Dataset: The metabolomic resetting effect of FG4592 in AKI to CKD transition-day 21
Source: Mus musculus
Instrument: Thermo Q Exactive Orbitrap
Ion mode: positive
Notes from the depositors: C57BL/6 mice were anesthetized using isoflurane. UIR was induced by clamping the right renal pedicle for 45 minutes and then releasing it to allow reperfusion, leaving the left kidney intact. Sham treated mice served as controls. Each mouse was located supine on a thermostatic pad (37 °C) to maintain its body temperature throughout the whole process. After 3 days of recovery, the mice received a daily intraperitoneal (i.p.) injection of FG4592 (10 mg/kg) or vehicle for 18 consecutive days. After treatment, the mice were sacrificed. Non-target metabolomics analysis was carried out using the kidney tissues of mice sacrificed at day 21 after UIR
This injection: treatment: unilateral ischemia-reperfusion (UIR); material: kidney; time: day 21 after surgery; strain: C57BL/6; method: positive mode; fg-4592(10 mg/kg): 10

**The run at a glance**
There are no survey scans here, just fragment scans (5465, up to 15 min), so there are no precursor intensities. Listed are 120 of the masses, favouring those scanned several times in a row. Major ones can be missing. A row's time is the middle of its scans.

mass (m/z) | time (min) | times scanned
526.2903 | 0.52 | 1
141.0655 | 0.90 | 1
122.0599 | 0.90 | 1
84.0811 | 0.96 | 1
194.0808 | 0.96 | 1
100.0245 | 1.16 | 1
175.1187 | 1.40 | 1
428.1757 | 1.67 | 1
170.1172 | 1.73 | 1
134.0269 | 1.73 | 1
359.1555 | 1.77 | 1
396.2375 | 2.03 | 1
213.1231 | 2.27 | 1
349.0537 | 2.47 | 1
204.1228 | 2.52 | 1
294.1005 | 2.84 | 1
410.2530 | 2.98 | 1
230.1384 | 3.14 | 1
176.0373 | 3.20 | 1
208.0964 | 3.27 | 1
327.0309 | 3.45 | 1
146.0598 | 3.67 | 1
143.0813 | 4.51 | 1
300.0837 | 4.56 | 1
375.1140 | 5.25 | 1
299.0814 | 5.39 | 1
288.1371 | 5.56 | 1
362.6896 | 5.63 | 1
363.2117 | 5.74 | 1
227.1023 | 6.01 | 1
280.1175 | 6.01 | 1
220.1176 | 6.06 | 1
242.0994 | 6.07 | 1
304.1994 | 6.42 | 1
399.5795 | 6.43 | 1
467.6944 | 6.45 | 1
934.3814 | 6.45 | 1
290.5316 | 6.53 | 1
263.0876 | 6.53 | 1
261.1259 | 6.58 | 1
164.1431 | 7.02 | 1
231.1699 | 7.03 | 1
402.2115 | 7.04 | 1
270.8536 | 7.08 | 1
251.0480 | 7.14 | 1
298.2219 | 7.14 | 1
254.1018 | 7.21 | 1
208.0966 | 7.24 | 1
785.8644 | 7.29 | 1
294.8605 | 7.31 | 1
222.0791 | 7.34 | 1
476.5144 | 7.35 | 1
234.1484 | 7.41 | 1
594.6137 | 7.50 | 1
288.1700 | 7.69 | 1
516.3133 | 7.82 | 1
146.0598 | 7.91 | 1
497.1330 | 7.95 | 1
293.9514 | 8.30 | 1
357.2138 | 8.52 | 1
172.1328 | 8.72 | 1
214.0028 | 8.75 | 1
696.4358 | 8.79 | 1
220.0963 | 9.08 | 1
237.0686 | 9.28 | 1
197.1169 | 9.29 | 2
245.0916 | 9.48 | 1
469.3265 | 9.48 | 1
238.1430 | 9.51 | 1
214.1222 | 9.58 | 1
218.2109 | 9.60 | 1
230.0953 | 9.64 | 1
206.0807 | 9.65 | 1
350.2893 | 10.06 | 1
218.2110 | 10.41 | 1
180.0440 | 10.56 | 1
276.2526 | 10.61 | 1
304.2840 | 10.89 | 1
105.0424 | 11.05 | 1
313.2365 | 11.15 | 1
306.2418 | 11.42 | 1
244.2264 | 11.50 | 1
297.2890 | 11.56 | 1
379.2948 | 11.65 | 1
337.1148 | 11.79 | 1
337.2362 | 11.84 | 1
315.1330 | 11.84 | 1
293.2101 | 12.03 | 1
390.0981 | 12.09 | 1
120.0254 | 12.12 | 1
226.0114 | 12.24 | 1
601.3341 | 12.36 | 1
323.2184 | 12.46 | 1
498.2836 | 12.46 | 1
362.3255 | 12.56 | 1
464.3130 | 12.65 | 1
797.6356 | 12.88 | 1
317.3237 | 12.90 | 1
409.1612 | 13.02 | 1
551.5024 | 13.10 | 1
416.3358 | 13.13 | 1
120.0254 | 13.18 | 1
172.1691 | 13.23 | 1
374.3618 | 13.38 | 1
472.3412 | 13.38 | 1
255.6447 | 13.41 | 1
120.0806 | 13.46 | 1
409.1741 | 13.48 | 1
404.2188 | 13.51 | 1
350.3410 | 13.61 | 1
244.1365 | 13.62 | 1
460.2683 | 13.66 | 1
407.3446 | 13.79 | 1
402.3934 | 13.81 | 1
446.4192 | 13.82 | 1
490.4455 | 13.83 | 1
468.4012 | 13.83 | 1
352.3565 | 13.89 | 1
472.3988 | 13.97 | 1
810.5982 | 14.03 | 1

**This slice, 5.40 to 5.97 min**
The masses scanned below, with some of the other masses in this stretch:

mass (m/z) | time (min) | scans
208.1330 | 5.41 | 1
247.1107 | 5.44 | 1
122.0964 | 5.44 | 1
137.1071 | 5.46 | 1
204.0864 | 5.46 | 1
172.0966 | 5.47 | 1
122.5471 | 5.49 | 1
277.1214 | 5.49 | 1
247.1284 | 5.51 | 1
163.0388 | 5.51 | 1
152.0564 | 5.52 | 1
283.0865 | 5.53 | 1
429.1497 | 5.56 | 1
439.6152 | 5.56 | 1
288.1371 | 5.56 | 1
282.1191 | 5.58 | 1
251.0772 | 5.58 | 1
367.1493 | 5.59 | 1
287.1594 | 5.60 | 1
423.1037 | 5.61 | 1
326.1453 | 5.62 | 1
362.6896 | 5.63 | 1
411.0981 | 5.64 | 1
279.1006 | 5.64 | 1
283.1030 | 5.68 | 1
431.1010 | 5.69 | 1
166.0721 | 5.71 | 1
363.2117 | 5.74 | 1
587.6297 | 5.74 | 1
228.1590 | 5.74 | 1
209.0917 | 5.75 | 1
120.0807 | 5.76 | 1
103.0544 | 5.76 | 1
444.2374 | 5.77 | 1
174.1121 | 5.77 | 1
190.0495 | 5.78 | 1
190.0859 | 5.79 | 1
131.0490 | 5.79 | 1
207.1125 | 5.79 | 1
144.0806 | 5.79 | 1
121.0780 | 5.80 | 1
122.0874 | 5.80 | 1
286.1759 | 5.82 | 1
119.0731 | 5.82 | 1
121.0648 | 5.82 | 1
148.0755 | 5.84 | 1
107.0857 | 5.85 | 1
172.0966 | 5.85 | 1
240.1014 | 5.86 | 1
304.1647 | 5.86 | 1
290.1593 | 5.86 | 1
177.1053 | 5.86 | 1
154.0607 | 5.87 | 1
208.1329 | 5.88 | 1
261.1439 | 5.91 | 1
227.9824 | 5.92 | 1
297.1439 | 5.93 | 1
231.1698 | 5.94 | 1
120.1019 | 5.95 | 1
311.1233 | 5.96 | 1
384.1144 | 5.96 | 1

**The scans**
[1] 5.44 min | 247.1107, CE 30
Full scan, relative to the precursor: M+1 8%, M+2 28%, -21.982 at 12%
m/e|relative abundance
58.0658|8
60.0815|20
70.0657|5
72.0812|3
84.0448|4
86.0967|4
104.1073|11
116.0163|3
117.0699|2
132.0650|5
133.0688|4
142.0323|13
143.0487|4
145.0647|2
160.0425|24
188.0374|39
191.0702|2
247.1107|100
Ion formula probably C10H19N2O3S+.
Possible structures for C10H19N2O3S [M]+ (probability): C[N+](C)(C)CCOC(=O)C1CSCC(=O)N1 (in silico), p=0.11; C[N+](C)(C)CCOC(=O)NC1CCSC1=O (in silico), p=0.03; not listed, p=0.86
Annotated peaks: 58.0658 = C3H8N+ (C7H11NO3S lost); 60.0815 = C3H10N+ (C7H9NO3S lost); 70.0657 = C4H8N+ (C6H11NO3S lost); 72.0812 = C4H10N+ (C6H9NO3S lost); 84.0448 = C4H6NO+ (C6H13NO2S lost); 86.0967 = C5H12N+ (C5H7NO3S lost); 104.1073 = C5H14NO+ (C5H5NO2S lost); 116.0163 = C4H6NOS+ (C6H13NO2 lost); 117.0699 = C9H9+; 132.0650 = C5H10NO3+ (C5H9NS lost); 133.0688 = C6H13OS+ (C4H6N2O2 lost); 142.0323 = C6H8NOS+ (C4H11NO2 lost); 145.0647 = C10H9O+; 160.0425 = C6H10NO2S+ (C4H9NO lost); 188.0374 = C7H10NO3S+ (C3H9N lost); 247.1107 = C10H19N2O3S+ (precursor)

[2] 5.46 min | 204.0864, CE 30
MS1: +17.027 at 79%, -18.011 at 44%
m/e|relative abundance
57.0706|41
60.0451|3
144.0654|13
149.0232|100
Ion formula probably C8H14NO5+. This ion alone may not settle the call. Some main peaks are unassigned, so the spectrum may be mixed.

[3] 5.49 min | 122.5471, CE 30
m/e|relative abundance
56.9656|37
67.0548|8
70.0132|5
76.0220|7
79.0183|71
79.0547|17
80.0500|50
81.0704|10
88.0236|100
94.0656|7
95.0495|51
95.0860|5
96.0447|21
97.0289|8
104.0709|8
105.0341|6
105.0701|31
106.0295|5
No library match. No formula scored well. The spectrum may be mixed.

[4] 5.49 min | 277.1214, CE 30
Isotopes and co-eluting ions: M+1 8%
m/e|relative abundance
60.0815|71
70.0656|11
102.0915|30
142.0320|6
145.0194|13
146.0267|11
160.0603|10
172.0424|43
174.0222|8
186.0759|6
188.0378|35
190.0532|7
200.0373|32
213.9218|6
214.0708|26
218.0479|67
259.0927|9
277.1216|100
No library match. No formula scored well. Neutral losses: C3H9N to 218.0479. Fragments with one fitting formula: 102.0915 C5H12NO+, 70.0656 C4H8N+. Often a marker: 70.0656 (proline immonium); isomers are possible.

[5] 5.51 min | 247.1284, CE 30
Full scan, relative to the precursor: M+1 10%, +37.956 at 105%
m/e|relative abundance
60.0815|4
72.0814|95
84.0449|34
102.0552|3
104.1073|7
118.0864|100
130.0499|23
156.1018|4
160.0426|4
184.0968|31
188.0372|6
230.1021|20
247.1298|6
Likely gamma-glutamylvaline, CC(C)C(NC(=O)CCC(N)C(=O)O)C(=O)O (C10H18N2O5, [M+H]+).
Possible structures for C10H18N2O5 [M+H]+ (probability): gamma-glutamylvaline, CC(C)C(NC(=O)CCC(N)C(=O)O)C(=O)O, p=0.70; 2-amino-5-[[(1S)-1-carboxybutyl]amino]-5-oxopentanoic acid, CCCC(NC(=O)CCC(N)C(=O)O)C(=O)O, p=0.04; not listed, p=0.26
Annotated peaks: 72.0814 = C4H10N+ valine immonium; 84.0449 = C4H6NO+ (C6H13NO4 lost); 104.1073 = C5H14NO+ (C5H5NO4 lost); 118.0864 = C5H12NO2+ (piece *NC(C(=O)O)C(C)C); 130.0499 = C5H8NO3+ (piece *C(=O)CCC(N)C(=O)O); 184.0968 = C9H14NO3+ (CH5NO2 lost); 230.1021 = C10H16NO5+ (NH3 lost); 247.1298 = C10H19N2O5+ (precursor)

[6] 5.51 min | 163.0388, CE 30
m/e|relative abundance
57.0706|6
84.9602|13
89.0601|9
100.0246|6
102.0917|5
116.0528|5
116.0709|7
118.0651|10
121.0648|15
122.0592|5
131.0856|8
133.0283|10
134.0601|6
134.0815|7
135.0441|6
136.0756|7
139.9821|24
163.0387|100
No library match. No formula scored well. Neutral losses: CH2O to 133.0283. Fragments with one fitting formula: 116.0709 C5H10NO2+, 89.0601 C4H9O2+. Often a marker: 89.0601 (polyethylene glycol unit); isomers are possible. The spectrum may be mixed.

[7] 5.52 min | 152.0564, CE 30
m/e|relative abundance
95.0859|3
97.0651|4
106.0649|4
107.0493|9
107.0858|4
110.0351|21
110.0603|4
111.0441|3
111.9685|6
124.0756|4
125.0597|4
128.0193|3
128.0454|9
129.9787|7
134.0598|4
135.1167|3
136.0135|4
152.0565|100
Ion formula probably C5H6N5O+. The spectrum may be mixed.

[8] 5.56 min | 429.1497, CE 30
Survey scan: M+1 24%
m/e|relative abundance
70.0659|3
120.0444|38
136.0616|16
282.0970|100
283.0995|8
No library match. Candidate ion formulas, none certain: C20H22FN6O2S+, score 0.26. Fragments with one fitting formula: 136.0616 C5H6N5+. Often a marker: 136.0616 (protonated adenine); isomers are possible.

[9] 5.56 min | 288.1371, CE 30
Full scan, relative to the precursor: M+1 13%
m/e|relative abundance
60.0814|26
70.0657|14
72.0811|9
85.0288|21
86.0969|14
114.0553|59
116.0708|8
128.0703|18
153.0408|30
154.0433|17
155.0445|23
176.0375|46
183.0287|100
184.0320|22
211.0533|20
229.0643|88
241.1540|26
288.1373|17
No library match. No formula scored well. Neutral losses: C3H9N to 229.0643. Fragments with one fitting formula: 116.0708 C5H10NO2+, 114.0553 C5H8NO2+, 86.0969 C5H12N+, 85.0288 C4H5O2+, 72.0811 C4H10N+, 70.0657 C4H8N+, 60.0814 C3H10N+. Often a marker: 85.0288 (the acylcarnitine marker); isomers are possible.

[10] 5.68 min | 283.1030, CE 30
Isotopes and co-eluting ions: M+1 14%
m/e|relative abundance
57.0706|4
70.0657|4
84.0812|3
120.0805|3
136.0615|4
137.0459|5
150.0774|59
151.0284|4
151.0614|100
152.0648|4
Likely formula C11H14N4O5 ([M+H]+, ion C11H15N4O5+).
Possible structures for C11H14N4O5 [M+H]+ (probability): 1-Methylinosine, Cn1cnc2c(ncn2C2OC(CO)C(O)C2O)c1=O, p=0.06; 6-O-methylinosine, COc1ncnc2c1ncn2C1OC(CO)C(O)C1O, p=0.05; not listed, p=0.89
Annotated peaks: 57.0706 = C4H9+; 70.0657 = C4H8N+; 137.0459 = C5H5N4O+ (C6H10O4 lost); 151.0614 = C6H7N4O+ (C5H8O4 lost)

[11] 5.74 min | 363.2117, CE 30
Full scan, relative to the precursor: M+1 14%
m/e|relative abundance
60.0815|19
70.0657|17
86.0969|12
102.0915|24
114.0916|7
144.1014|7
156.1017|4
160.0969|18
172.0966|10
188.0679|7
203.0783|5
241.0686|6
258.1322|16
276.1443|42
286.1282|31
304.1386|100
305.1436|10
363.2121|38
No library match. Candidate ion formulas, none certain: C16H31N2O7+, score 0.59. Top candidate: [M+H]+ of C16H30N2O7. Under C16H31N2O7+: peaks explained: 304.1386 C13H22NO7+, 286.1282 C13H20NO6+, 276.1443 C12H22NO6+, 172.0966 C8H14NO3+, 160.0969 C7H14NO3+, 156.1017 C8H14NO2+, 144.1014 C7H14NO2+, 114.0916 C6H12NO+, 102.0915 C5H12NO+, 86.0969 C5H12N+, 70.0657 C4H8N+, 60.0815 C3H10N+. Neutral losses: C3H9N to 304.1386.

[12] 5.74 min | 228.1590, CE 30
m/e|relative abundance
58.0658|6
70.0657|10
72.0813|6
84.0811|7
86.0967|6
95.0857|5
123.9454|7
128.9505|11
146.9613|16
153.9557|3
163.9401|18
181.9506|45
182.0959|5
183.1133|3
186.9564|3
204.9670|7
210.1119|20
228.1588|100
Ion formula probably C12H22NO3+. The spectrum may be mixed.

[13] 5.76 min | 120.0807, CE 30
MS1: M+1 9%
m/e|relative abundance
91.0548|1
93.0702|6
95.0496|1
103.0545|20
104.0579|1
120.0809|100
Composition C8H10N+; not identified further. Possibly formed in the source.
Annotated peaks: 91.0548 = C7H7+ (CH3N lost); 93.0702 = C7H9+ (HCN lost); 103.0545 = C8H7+ (NH3 lost); 120.0809 = C8H10N+ (precursor)

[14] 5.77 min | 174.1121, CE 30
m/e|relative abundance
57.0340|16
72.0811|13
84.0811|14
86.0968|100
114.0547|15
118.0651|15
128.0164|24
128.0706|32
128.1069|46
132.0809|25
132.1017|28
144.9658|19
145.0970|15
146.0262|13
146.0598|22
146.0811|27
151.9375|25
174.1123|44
Ion formula probably C8H16NO3+. This spectrum alone may not be enough to confirm it. The spectrum may be mixed.
Possible structures for C8H15NO3 [M+H]+ (probability): N-acetyl-l-leucine, CC(=O)NC(CC(C)C)C(=O)O, p=0.24; N-Acetyl-allo-isoleucine, CCC(C)C(NC(C)=O)C(=O)O, p=0.08; N-acetyl-d-norleucine, CCCCC(NC(C)=O)C(=O)O, p=0.03; not listed, p=0.65
Annotated peaks: 57.0340 = C3H5O+ (C5H11NO2 lost); 72.0811 = C4H10N+ (C4H6O3 lost); 84.0811 = C5H10N+ (C3H6O3 lost); 86.0968 = C5H12N+ (C3H4O3 lost); 114.0547 = C5H8NO2+ (C3H8O lost); 128.0706 = C6H10NO2+ (C2H6O lost); 128.1069 = C7H14NO+ (CH2O2 lost); 132.1017 = C6H14NO2+ (C2H2O lost); 146.0811 = C6H12NO3+ (C2H4 lost); 174.1123 = C8H16NO3+ (precursor)

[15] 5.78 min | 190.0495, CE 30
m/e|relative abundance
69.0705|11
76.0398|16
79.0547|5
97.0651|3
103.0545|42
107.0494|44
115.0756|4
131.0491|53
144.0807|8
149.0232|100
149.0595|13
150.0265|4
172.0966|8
Composition C10H8NO3+; not identified further. This ion alone may not settle the call.
Annotated peaks: 103.0545 = C8H7+ (C2HNO3 lost); 107.0494 = C7H7O+ (C3HNO2 lost); 131.0491 = C9H7O+ (CHNO2 lost); 149.0232 = C8H5O3+ (C2H3N lost)

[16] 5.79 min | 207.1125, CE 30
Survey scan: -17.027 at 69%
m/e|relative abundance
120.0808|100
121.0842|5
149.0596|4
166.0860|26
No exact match. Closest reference: Glycyl-L-phenylalanine, NCC(=O)NC(Cc1ccccc1)C(=O)O ([M+H]+ 223.1077), shifted by -15.9949 (-O). (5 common, 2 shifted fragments) That gives C11H14N2O2 ([M+H]+). Most simply one oxygen fewer (a deoxy form), position undetermined. Treat the relationship as a lead only.
Annotated peaks: 120.0808 = C8H10N+ (C3H5NO2 lost); 149.0596 = C9H9O2+ (C2H6N2 lost); 166.0860 = C9H12NO2+ (C2H3N lost)

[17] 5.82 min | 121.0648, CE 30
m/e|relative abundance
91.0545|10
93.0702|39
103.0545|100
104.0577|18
Composition C8H9O+; not identified further.
Annotated peaks: 91.0545 = C7H7+ (CH2O lost); 93.0702 = C7H9+ (CO lost); 103.0545 = C8H7+ (H2O lost)

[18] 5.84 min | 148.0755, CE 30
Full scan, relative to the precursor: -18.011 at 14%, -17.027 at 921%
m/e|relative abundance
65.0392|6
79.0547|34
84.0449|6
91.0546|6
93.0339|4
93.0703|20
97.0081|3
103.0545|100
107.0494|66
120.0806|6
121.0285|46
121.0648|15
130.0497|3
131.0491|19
Composition C9H10NO+; not identified further.
Possible structures for C9H11NO2 [M+H-H2O]+ (probability): Phenylalanine, NC(Cc1ccccc1)C(=O)O, p=0.38; 3-amino-3-phenylpropionic acid, NC(CC(=O)O)c1ccccc1, p=0.07; not listed, p=0.55
Annotated peaks: 65.0392 = C5H5+ (C4H5NO lost); 79.0547 = C6H7+ (C3H3NO lost); 84.0449 = C4H6NO+ (C5H4 lost); 91.0546 = C7H7+ (C2H3NO lost); 93.0339 = C6H5O+ (C3H5N lost); 93.0703 = C7H9+ (C2HNO lost); 103.0545 = C8H7+ (CH3NO lost); 107.0494 = C7H7O+ (C2H3N lost); 120.0806 = C8H10N+ (CO lost); 121.0648 = C8H9O+ (HCN lost); 131.0491 = C9H7O+ (NH3 lost)

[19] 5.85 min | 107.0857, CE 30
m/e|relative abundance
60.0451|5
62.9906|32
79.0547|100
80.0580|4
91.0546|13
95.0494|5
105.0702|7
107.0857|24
Composition C8H11+; not identified further.
Annotated peaks: 79.0547 = C6H7+ (C2H4 lost); 91.0546 = C7H7+ (CH4 lost); 107.0857 = C8H11+ (precursor)

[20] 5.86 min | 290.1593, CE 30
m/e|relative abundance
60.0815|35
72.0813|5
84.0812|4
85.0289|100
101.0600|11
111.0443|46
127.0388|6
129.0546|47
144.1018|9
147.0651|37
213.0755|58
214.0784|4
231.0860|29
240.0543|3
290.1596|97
[M+H]+ of CAR 6:1;O2, C13H23NO6; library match, given at the level the spectrum supports. The places of the oxygens and of any double bond are not determined.
Annotated peaks: 60.0815 = C3H10N+; 85.0289 = C4H5O2+; 111.0443 = C6H7O2+ (C7H17NO4 lost); 129.0546 = C6H9O3+ (C7H15NO3 lost); 144.1018 = C7H14NO2+ (C6H10O4 lost); 213.0755 = C10H13O5+; 231.0860 = C10H15O6+ (C3H9N lost); 290.1596 = C13H24NO6+ (precursor)

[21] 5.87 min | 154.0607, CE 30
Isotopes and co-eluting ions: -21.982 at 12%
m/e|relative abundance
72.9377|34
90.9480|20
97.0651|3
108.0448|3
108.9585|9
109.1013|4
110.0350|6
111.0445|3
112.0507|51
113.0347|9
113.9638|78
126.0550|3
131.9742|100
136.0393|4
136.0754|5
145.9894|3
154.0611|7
Composition C6H8N3O2+; not identified further. This ion alone may not settle the call. Some main peaks are unassigned, so the spectrum may be mixed.

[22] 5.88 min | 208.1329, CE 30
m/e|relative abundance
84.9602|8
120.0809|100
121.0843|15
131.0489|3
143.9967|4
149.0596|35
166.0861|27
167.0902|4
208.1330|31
Composition C12H18NO2+; not identified further.
Annotated peaks: 120.0809 = C8H10N+ (C4H8O2 lost); 149.0596 = C9H9O2+ (C3H9N lost); 166.0861 = C9H12NO2+ (C3H6 lost); 208.1330 = C12H18NO2+ (precursor)

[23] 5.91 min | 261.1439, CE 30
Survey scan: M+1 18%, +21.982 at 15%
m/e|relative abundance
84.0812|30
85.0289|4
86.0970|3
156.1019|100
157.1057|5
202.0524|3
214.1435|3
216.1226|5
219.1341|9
Likely formula C11H20N2O5 ([M+H]+, ion C11H21N2O5+).
Possible structures for C11H20N2O5 [M+H]+ (probability): CC(=O)NC(CCCCNC(=O)C(C)O)C(=O)O (in silico), p=0.13; not listed, p=0.87
Annotated peaks: 84.0812 = C5H10N+ (C6H11NO5 lost); 156.1019 = C8H14NO2+ (C3H7NO3 lost); 216.1226 = C10H18NO4+ (CH3NO lost); 219.1341 = C9H19N2O4+ (C2H2O lost)

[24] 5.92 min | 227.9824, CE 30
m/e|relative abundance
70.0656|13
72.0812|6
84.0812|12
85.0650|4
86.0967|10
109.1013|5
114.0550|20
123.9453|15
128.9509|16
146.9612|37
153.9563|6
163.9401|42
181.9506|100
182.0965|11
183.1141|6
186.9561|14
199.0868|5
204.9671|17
Reads as inorganic or metal-containing ion. The spectrum may be mixed.

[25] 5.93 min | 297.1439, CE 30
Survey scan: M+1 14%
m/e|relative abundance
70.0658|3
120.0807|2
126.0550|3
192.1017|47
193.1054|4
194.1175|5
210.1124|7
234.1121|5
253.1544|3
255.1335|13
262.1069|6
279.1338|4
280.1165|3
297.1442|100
Composition C14H21N2O5+; not identified further. This ion alone may not settle the call.
Annotated peaks: 70.0658 = C4H8N+; 120.0807 = C8H10N+ (C6H11NO5 lost); 126.0550 = C6H8NO2+ (C8H13NO3 lost); 192.1017 = C11H14NO2+ (C3H7NO3 lost); 194.1175 = C11H16NO2+ (C3H5NO3 lost); 210.1124 = C11H16NO3+ (C3H5NO2 lost); 234.1121 = C13H16NO3+ (CH5NO2 lost); 253.1544 = C13H21N2O3+ (CO2 lost); 255.1335 = C12H19N2O4+ (C2H2O lost); 262.1069 = C14H16NO4+ (H2O + NH3 lost); 279.1338 = C14H19N2O4+ (H2O lost); 297.1442 = C14H21N2O5+ (precursor)

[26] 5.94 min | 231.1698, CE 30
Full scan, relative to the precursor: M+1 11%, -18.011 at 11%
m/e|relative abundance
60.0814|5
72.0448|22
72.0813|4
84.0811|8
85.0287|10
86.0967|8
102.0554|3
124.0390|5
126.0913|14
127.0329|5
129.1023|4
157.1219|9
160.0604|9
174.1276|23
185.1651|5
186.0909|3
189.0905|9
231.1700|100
Composition C11H23N2O3+; not identified further.
Annotated peaks: 60.0814 = C3H10N+ (C8H13NO3 lost); 72.0448 = C3H6NO+ (C8H17NO2 lost); 72.0813 = C4H10N+ (C7H13NO3 lost); 84.0811 = C5H10N+ (C6H13NO3 lost); 85.0287 = C4H5O2+ (C7H18N2O lost); 86.0967 = C5H12N+ (C6H11NO3 lost); 102.0554 = C4H8NO2+ (C7H15NO lost); 124.0390 = C6H6NO2+; 126.0913 = C7H12NO+ (C4H11NO2 lost); 129.1023 = C6H13N2O+ (C5H10O2 lost); 157.1219 = C9H17O2+ (C2H6N2O lost); 185.1651 = C10H21N2O+ (CH2O2 lost); 231.1700 = C11H23N2O3+ (precursor)

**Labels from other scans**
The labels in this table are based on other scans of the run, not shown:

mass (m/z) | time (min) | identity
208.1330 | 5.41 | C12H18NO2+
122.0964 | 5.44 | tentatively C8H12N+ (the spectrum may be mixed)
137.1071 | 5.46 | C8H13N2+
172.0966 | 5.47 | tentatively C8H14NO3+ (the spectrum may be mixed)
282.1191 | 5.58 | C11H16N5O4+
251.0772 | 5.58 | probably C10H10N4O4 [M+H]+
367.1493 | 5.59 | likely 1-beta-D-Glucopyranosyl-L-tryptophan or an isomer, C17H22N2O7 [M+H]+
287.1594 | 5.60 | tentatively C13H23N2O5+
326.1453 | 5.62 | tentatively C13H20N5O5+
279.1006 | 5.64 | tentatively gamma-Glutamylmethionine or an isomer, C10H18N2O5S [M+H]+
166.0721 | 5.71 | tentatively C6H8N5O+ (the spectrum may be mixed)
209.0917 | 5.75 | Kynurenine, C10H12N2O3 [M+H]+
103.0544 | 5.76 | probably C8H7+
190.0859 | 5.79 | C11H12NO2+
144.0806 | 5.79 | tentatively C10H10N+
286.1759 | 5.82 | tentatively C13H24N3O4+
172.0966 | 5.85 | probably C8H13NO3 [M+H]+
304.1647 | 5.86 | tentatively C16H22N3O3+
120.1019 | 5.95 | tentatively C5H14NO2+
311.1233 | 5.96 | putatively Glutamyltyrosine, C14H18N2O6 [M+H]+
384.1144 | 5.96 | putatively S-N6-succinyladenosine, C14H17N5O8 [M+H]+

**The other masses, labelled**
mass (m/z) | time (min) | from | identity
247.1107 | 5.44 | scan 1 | tentatively C10H19N2O3S+
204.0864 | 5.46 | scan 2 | tentatively C8H14NO5+ (the spectrum may be mixed)
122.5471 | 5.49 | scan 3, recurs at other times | unlabelled (perhaps background, or a peak's tail)
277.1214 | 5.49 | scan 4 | unlabelled
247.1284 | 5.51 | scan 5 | likely gamma-glutamylvaline, C10H18N2O5 [M+H]+
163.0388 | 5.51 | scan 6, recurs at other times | unlabelled (perhaps background, or a peak's tail)
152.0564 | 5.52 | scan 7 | tentatively C5H6N5O+ (the spectrum may be mixed)
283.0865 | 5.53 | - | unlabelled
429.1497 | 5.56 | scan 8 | unlabelled
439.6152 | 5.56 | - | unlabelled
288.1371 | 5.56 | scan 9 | unlabelled
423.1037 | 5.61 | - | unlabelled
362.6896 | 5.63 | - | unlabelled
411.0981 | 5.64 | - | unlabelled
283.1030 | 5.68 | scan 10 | probably C11H14N4O5 [M+H]+
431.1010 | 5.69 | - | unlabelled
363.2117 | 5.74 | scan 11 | unlabelled
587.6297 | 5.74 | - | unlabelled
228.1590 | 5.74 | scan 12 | tentatively C12H22NO3+ (the spectrum may be mixed)
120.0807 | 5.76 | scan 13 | C8H10N+
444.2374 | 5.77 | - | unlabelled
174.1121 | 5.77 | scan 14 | tentatively C8H16NO3+ (the spectrum may be mixed)
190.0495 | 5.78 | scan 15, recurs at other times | probably C10H8NO3+ (perhaps background, or a peak's tail)
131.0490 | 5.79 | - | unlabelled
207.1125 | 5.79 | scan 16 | probably C11H14N2O2 [M+H]+
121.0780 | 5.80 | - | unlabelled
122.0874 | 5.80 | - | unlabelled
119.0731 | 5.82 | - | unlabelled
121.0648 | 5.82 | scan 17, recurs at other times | C8H9O+ (perhaps background, or a peak's tail)
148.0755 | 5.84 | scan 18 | C9H10NO+
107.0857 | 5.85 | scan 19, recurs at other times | C8H11+ (perhaps background, or a peak's tail)
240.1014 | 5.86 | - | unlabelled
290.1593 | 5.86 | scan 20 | putatively CAR 6:1;O2, C13H23NO6 [M+H]+
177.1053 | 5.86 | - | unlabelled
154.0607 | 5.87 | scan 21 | probably C6H8N3O2+ (the spectrum may be mixed)
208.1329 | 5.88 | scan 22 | C12H18NO2+
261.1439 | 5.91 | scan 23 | probably C11H20N2O5 [M+H]+
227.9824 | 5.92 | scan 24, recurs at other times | probably an inorganic or metal-containing ion (perhaps background, or a peak's tail)
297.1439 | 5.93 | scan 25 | probably C14H21N2O5+
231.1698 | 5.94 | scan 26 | C11H23N2O3+